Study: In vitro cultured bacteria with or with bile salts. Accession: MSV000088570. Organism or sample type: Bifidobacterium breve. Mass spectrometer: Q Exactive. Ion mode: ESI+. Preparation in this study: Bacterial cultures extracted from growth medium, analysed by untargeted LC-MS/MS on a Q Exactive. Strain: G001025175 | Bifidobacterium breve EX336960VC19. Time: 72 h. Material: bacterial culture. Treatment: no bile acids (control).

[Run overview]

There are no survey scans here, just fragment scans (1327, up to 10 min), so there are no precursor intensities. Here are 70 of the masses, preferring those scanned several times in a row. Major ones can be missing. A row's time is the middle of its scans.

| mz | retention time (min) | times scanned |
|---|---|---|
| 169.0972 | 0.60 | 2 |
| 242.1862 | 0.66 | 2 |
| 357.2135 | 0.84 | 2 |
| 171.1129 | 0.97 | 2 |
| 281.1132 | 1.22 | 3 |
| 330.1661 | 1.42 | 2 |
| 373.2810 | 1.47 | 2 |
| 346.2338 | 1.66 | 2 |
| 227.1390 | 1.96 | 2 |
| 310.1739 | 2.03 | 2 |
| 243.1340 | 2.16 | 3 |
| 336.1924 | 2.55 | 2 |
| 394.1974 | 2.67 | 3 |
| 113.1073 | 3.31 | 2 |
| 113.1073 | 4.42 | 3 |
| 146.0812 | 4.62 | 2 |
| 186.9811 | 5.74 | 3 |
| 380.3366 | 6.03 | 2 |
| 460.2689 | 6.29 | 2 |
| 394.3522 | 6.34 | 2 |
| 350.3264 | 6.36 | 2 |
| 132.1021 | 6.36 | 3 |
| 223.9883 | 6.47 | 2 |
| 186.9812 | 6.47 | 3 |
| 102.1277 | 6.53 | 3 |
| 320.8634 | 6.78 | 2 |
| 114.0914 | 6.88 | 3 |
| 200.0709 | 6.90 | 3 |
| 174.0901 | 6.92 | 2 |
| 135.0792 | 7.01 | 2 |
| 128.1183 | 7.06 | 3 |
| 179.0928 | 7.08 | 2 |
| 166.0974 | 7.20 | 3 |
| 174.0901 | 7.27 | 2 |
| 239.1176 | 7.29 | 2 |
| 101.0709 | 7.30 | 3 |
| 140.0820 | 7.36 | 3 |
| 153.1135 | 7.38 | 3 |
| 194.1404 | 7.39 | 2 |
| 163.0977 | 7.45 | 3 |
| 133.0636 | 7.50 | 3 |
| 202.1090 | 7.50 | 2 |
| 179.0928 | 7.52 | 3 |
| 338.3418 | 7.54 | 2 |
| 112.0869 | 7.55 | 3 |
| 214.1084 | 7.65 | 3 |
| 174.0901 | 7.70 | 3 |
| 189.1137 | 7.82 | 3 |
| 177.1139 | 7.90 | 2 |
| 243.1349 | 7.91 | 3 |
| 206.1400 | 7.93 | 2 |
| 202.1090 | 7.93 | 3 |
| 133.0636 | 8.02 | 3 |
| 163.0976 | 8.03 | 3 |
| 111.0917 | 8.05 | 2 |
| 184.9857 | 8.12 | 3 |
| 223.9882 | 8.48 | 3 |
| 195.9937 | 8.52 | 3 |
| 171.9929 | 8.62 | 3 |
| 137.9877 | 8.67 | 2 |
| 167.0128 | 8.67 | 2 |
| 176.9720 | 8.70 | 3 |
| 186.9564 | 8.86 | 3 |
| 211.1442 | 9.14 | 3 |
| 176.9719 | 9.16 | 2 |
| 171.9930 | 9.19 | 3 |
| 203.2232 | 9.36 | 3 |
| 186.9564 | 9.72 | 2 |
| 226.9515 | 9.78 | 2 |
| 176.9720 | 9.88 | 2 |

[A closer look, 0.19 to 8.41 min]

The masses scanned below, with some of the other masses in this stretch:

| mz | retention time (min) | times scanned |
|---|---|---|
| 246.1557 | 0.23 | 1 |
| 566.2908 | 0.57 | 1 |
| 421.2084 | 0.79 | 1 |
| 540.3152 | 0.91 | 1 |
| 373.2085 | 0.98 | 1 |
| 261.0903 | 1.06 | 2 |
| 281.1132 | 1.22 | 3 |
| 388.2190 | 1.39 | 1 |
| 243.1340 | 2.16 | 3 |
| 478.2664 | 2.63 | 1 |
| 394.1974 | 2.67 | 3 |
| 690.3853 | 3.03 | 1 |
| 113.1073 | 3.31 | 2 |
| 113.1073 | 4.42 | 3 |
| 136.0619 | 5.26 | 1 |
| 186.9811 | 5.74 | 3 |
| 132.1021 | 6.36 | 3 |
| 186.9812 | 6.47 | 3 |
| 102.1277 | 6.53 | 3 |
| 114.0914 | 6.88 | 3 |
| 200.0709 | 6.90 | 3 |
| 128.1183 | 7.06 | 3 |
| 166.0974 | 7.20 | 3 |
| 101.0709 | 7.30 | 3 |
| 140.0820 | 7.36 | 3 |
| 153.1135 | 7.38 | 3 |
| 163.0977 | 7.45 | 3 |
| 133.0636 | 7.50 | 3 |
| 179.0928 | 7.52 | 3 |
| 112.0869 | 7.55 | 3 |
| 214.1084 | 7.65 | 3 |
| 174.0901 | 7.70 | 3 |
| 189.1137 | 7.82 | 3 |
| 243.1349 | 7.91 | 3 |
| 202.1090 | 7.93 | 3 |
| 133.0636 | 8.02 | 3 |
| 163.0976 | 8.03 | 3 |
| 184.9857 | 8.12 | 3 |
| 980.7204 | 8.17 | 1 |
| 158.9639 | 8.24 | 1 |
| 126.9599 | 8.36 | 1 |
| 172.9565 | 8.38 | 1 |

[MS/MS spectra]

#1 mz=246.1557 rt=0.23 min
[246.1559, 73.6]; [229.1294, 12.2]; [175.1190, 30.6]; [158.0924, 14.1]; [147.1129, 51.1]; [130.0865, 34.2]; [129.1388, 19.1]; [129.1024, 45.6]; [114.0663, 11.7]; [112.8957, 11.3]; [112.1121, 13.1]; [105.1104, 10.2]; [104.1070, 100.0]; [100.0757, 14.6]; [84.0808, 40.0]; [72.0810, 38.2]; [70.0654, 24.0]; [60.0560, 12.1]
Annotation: Likely formula C9H19N5O3 ([M+H]+, ion C9H20N5O3+).
Possible structures for C9H19N5O3 [M+H]+ (probability): Arginylalanine, CC(NC(=O)C(N)CCCNC(=N)N)C(=O)O, p=0.06; alanylarginine, CC(N)C(=O)NC(CCCN=C(N)N)C(=O)O, p=0.06; none of these, p=0.88
Peak assignments: 246.1559 = C9H20N5O3+ precursor; 229.1294 = C9H17N4O3+ (NH3 lost); 175.1190 = C6H15N4O2+ (C3H5NO lost); 158.0924 = C6H12N3O2+ (C3H8N2O lost); 147.1129 = C6H15N2O2+ (C3H5N3O lost); 130.0865 = C6H12NO2+ (C3H8N4O lost); 129.1388 = C7H17N2+ (C2H3N3O3 lost); 129.1024 = C6H13N2O+ (C3H7N3O2 lost); 114.0663 = C4H8N3O+ (C5H12N2O2 lost); 112.1121 = C7H14N+ (C2H6N4O3 lost); 104.1070 = C5H14NO+ (C4H6N4O2 lost); 100.0757 = C5H10NO+ (C4H10N4O2 lost); 84.0808 = C5H10N+ (C4H10N4O3 lost); 72.0810 = C4H10N+ (C5H10N4O3 lost); 70.0654 = C4H8N+ (C5H12N4O3 lost)

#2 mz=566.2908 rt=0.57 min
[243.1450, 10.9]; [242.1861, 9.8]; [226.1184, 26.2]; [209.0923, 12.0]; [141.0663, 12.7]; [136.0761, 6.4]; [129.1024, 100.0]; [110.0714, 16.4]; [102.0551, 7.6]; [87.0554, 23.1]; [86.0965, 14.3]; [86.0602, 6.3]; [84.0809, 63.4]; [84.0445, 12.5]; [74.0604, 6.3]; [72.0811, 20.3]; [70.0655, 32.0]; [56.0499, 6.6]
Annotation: Ion formula probably C25H40N7O8+.
Peak assignments: 243.1450 = C10H19N4O3+; 242.1861 = C12H24N3O2+; 226.1184 = C10H16N3O3+; 209.0923 = C10H13N2O3+; 141.0663 = C6H9N2O2+; 136.0761 = C8H10NO+; 129.1024 = C6H13N2O+; 110.0714 = C5H8N3+; 102.0551 = C4H8NO2+; 87.0554 = C3H7N2O+; 86.0965 = C5H12N+; 86.0602 = C4H8NO+; 84.0809 = C5H10N+; 84.0445 = C4H6NO+; 74.0604 = C3H8NO+; 72.0811 = C4H10N+; 70.0655 = C4H8N+; 56.0499 = C3H6N+

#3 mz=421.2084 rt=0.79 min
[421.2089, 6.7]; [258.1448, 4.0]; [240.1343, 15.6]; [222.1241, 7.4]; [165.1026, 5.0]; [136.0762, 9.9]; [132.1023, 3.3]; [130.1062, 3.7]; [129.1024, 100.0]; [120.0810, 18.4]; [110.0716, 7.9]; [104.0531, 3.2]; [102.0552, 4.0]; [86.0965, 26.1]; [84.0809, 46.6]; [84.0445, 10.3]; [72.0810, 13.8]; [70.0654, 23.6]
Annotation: Ion formula probably C20H29N4O6+.
Possible structures for C20H30N4O7 [M+H-H2O]+ (probability): Glu-Lys-Tyr, NCCCCC(NC(=O)C(N)CCC(=O)O)C(=O)NC(Cc1ccc(O)cc1)C(=O)O, p=0.29; none of these, p=0.71
Peak assignments: 421.2089 = C20H29N4O6+ precursor; 240.1343 = C11H18N3O3+ (C9H11NO3 lost); 222.1241 = C11H16N3O2+ (C9H13NO4 lost); 165.1026 = C9H13N2O+; 136.0762 = C8H10NO+; 129.1024 = C6H13N2O+; 120.0810 = C8H10N+; 110.0716 = C5H8N3+; 86.0965 = C5H12N+; 84.0809 = C5H10N+; 84.0445 = C4H6NO+; 72.0810 = C4H10N+; 70.0654 = C4H8N+

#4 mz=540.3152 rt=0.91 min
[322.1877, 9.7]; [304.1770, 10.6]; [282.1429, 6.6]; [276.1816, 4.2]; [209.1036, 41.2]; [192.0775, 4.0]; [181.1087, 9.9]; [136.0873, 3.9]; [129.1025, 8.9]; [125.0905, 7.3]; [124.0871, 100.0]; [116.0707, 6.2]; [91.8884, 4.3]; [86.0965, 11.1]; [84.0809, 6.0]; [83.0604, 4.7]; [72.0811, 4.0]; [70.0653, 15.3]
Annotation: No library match. Formula: undetermined. Small ions: 129.1025 C6H13N2O+, 124.0871 C6H10N3+, 116.0707 C5H10NO2+, 86.0965 C5H12N+, 84.0809 C5H10N+, 70.0653 C4H8N+.

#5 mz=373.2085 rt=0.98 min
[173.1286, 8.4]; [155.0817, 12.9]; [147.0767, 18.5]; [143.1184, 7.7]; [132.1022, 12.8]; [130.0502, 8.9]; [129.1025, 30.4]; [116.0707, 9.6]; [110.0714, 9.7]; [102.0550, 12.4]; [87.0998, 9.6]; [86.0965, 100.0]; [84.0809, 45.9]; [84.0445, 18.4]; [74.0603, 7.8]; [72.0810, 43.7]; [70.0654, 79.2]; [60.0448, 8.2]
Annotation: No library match. Tentative formulas, best first: C16H29N4O6+, score 0.47. Small ions: 173.1286 C8H17N2O2+, 155.0817 C7H11N2O2+, 147.0767 C5H11N2O3+, 143.1184 C7H15N2O+, 132.1022 C6H14NO2+, 130.0502 C5H8NO3+, 129.1025 C6H13N2O+, 116.0707 C5H10NO2+, 110.0714 C5H8N3+, 102.0550 C4H8NO2+, 86.0965 C5H12N+, 84.0809 C5H10N+, 84.0445 C4H6NO+, 74.0603 C3H8NO+, 72.0810 C4H10N+, 70.0654 C4H8N+, 60.0448 C2H6NO+.

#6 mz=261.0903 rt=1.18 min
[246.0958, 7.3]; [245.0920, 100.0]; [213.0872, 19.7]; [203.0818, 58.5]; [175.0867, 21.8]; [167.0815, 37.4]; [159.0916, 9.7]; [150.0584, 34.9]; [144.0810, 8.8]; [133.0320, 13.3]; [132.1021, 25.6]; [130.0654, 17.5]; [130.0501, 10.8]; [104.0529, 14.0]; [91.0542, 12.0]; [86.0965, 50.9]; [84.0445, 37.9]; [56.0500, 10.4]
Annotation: Composition C10H17N2O4S+; not identified further. May be an in-source fragment.
Peak assignments: 213.0872 = C9H13N2O4+ (CH4S lost); 175.0867 = C10H11N2O+; 167.0815 = C8H11N2O2+ (C2H6O2S lost); 159.0916 = C10H11N2+; 150.0584 = C5H12NO2S+ (C5H5NO2 lost); 133.0320 = C5H9O2S+ (C5H8N2O2 lost); 132.1021 = C6H14NO2+ (C4H3NO2S lost); 130.0654 = C9H8N+; 130.0501 = C5H8NO3+ (C5H9NOS lost); 104.0529 = C4H10NS+ (C6H7NO4 lost); 91.0542 = C7H7+ (C3H10N2O4S lost); 86.0965 = C5H12N+ (C5H5NO4S lost); 84.0445 = C4H6NO+ (C6H11NO3S lost); 56.0500 = C3H6N+

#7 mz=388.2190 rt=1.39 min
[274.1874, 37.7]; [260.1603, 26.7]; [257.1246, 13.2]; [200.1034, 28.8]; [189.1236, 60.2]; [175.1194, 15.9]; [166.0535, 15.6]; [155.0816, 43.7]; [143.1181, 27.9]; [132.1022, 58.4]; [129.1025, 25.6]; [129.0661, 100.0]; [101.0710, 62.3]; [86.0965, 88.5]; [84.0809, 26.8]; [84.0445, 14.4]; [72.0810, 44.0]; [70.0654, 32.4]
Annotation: Likely formula C16H29N5O6 ([M+H]+, ion C16H30N5O6+). Class: Polypeptides.
Peak assignments: 274.1874 = C11H24N5O3+ (C5H6O3 lost); 260.1603 = C11H22N3O4+ (C5H8N2O2 lost); 257.1246 = C10H17N4O4+ (C6H13NO2 lost); 200.1034 = C8H14N3O3+ (C8H16N2O3 lost); 189.1236 = C8H17N2O3+ (C8H13N3O3 lost); 175.1194 = C6H15N4O2+; 166.0535 = C11H6N2+•; 155.0816 = C7H11N2O2+; 143.1181 = C7H15N2O+; 132.1022 = C6H14NO2+; 129.1025 = C6H13N2O+; 129.0661 = C5H9N2O2+; 101.0710 = C4H9N2O+; 86.0965 = C5H12N+; 84.0809 = C5H10N+; 84.0445 = C4H6NO+; 72.0810 = C4H10N+; 70.0654 = C4H8N+

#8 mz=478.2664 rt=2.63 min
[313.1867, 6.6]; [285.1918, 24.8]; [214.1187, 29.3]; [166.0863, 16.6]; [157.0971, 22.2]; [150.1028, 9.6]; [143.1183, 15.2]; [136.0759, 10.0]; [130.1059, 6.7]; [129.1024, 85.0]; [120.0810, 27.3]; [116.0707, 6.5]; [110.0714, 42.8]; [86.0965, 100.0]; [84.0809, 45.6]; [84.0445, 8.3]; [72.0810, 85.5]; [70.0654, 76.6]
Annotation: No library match. Tentative formulas, best first: C23H36N5O6+, score 0.12. Small ions: 150.1028 C8H12N3+, 143.1183 C7H15N2O+, 136.0759 C8H10NO+, 129.1024 C6H13N2O+, 120.0810 C8H10N+, 116.0707 C5H10NO2+, 110.0714 C5H8N3+, 86.0965 C5H12N+, 84.0809 C5H10N+, 84.0445 C4H6NO+, 72.0810 C4H10N+, 70.0654 C4H8N+.

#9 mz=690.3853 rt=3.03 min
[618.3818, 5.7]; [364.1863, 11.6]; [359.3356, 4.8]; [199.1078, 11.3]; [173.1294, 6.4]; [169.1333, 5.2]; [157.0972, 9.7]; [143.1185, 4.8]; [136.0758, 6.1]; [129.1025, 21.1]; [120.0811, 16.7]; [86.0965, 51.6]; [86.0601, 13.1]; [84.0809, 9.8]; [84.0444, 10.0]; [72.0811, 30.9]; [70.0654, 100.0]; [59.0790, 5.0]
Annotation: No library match. Formula: undetermined. Small ions: 157.0972 C7H13N2O2+, 136.0758 C8H10NO+, 129.1025 C6H13N2O+, 120.0811 C8H10N+, 86.0965 C5H12N+, 86.0601 C4H8NO+, 84.0809 C5H10N+, 84.0444 C4H6NO+, 72.0811 C4H10N+, 70.0654 C4H8N+.

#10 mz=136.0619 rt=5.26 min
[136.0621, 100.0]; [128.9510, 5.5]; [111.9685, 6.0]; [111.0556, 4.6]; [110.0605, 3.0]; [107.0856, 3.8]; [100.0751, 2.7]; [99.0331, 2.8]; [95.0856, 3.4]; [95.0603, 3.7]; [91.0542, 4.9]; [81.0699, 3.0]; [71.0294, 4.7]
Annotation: Ion formula probably C5H6N5+. This scan alone may not settle the call.

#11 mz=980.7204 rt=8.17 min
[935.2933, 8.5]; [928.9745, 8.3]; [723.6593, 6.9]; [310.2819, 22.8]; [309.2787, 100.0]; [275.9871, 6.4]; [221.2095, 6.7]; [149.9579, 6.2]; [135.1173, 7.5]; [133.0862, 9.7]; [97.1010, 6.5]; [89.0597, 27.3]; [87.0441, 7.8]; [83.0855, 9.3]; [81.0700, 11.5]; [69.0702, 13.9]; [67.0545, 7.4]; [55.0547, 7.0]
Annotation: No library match. Formula: undetermined. Small ions: 135.1173 C10H15+, 133.0862 C6H13O3+, 97.1010 C7H13+, 89.0597 C4H9O2+, 87.0441 C4H7O2+, 83.0855 C6H11+, 81.0700 C6H9+, 69.0702 C5H9+, 67.0545 C5H7+, 55.0547 C4H7+.

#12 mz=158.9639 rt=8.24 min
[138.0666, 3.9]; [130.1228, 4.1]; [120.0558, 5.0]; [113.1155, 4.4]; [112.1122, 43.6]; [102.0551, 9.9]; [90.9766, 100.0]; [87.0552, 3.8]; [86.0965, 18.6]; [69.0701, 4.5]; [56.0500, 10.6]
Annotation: Reads as salt cluster ion. This scan alone may not settle the call.

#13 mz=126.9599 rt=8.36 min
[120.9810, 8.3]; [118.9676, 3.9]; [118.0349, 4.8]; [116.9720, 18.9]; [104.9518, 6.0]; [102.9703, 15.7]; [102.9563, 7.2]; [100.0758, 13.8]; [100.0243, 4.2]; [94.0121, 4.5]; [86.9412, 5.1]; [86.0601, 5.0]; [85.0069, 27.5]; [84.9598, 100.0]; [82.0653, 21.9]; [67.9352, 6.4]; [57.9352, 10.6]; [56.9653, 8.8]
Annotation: Reads as inorganic or metal-containing ion.

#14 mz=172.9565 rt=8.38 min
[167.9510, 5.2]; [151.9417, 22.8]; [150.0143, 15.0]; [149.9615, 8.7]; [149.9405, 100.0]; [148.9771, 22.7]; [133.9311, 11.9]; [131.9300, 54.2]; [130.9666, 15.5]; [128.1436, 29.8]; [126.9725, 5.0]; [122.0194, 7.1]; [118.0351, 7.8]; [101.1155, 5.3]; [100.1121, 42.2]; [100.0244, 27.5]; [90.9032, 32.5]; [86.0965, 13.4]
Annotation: Reads as inorganic or metal-containing ion.

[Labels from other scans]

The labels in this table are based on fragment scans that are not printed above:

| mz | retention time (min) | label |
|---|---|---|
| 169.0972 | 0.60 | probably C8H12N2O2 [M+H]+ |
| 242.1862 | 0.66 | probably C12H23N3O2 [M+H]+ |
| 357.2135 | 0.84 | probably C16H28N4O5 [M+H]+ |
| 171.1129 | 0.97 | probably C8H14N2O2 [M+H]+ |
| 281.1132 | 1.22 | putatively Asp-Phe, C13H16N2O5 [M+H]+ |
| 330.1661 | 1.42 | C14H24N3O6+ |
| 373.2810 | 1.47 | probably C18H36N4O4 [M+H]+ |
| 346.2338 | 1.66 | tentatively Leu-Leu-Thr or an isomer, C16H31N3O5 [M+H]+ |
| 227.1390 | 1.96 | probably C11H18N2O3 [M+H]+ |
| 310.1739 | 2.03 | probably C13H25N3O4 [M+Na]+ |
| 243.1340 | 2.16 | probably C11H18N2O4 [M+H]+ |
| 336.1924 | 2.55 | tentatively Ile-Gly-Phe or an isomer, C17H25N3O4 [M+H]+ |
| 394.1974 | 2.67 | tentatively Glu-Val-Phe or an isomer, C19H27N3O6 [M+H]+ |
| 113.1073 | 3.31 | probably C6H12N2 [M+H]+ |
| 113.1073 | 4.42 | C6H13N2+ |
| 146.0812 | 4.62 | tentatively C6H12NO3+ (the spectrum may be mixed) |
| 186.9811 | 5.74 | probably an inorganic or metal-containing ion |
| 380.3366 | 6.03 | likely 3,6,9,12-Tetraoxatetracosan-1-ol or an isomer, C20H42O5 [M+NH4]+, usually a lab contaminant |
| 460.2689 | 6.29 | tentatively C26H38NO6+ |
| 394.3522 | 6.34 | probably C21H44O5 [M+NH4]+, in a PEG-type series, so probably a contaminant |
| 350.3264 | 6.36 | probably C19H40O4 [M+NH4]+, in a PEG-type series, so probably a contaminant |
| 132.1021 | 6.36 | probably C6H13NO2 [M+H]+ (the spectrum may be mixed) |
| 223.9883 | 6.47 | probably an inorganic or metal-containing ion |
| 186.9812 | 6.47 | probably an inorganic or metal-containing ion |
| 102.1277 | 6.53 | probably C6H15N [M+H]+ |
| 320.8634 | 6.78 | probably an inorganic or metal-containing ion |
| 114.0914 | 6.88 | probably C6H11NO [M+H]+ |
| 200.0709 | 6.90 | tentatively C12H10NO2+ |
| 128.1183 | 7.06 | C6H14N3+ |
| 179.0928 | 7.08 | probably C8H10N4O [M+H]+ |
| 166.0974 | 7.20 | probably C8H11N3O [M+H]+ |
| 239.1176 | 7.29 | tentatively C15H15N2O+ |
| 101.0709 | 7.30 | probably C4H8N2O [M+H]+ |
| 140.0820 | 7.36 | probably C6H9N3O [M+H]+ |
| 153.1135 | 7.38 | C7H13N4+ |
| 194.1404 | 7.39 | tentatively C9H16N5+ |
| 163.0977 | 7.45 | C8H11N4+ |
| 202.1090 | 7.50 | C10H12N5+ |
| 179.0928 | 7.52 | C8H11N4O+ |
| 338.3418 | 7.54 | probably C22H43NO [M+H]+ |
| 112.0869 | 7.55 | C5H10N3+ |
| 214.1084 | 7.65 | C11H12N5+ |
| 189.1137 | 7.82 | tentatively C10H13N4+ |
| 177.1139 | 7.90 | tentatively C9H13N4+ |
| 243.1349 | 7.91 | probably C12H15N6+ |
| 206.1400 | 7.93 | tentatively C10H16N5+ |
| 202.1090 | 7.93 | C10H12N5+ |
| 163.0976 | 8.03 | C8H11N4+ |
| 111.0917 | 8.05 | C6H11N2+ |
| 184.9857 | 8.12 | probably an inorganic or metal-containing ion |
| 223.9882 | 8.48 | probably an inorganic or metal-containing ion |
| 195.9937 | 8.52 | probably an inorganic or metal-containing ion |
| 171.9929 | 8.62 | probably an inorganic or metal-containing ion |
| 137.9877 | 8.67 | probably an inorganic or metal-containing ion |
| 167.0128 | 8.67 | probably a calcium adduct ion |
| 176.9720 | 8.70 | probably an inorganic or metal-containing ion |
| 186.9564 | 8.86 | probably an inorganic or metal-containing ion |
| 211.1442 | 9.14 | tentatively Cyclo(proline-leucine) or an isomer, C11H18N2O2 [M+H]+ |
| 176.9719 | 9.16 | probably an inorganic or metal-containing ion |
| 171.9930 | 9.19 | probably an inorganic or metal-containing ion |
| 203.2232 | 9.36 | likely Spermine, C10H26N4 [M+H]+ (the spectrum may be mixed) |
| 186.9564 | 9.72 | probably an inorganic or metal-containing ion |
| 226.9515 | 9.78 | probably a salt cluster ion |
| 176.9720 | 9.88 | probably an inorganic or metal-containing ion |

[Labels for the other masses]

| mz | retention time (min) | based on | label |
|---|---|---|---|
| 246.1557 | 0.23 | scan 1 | probably C9H19N5O3 [M+H]+ |
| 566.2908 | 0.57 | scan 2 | tentatively C25H40N7O8+ |
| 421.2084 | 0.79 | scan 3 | tentatively C20H29N4O6+ |
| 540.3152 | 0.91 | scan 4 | unknown |
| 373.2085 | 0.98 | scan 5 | unknown |
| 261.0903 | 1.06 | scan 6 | C10H17N2O4S+ |
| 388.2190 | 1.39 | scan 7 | probably C16H29N5O6 [M+H]+ |
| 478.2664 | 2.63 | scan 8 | unknown |
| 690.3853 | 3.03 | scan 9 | unknown |
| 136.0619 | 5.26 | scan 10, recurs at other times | tentatively C5H6N5+ (perhaps background, or a peak's tail) |
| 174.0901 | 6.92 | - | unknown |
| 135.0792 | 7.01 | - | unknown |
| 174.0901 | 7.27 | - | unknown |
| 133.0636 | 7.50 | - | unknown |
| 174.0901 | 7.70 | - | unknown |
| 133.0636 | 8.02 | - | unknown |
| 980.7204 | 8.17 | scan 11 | unknown |
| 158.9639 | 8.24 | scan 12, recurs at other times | probably a salt cluster ion (perhaps background, or a peak's tail) |
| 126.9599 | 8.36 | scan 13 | probably an inorganic or metal-containing ion |
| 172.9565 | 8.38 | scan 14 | probably an inorganic or metal-containing ion |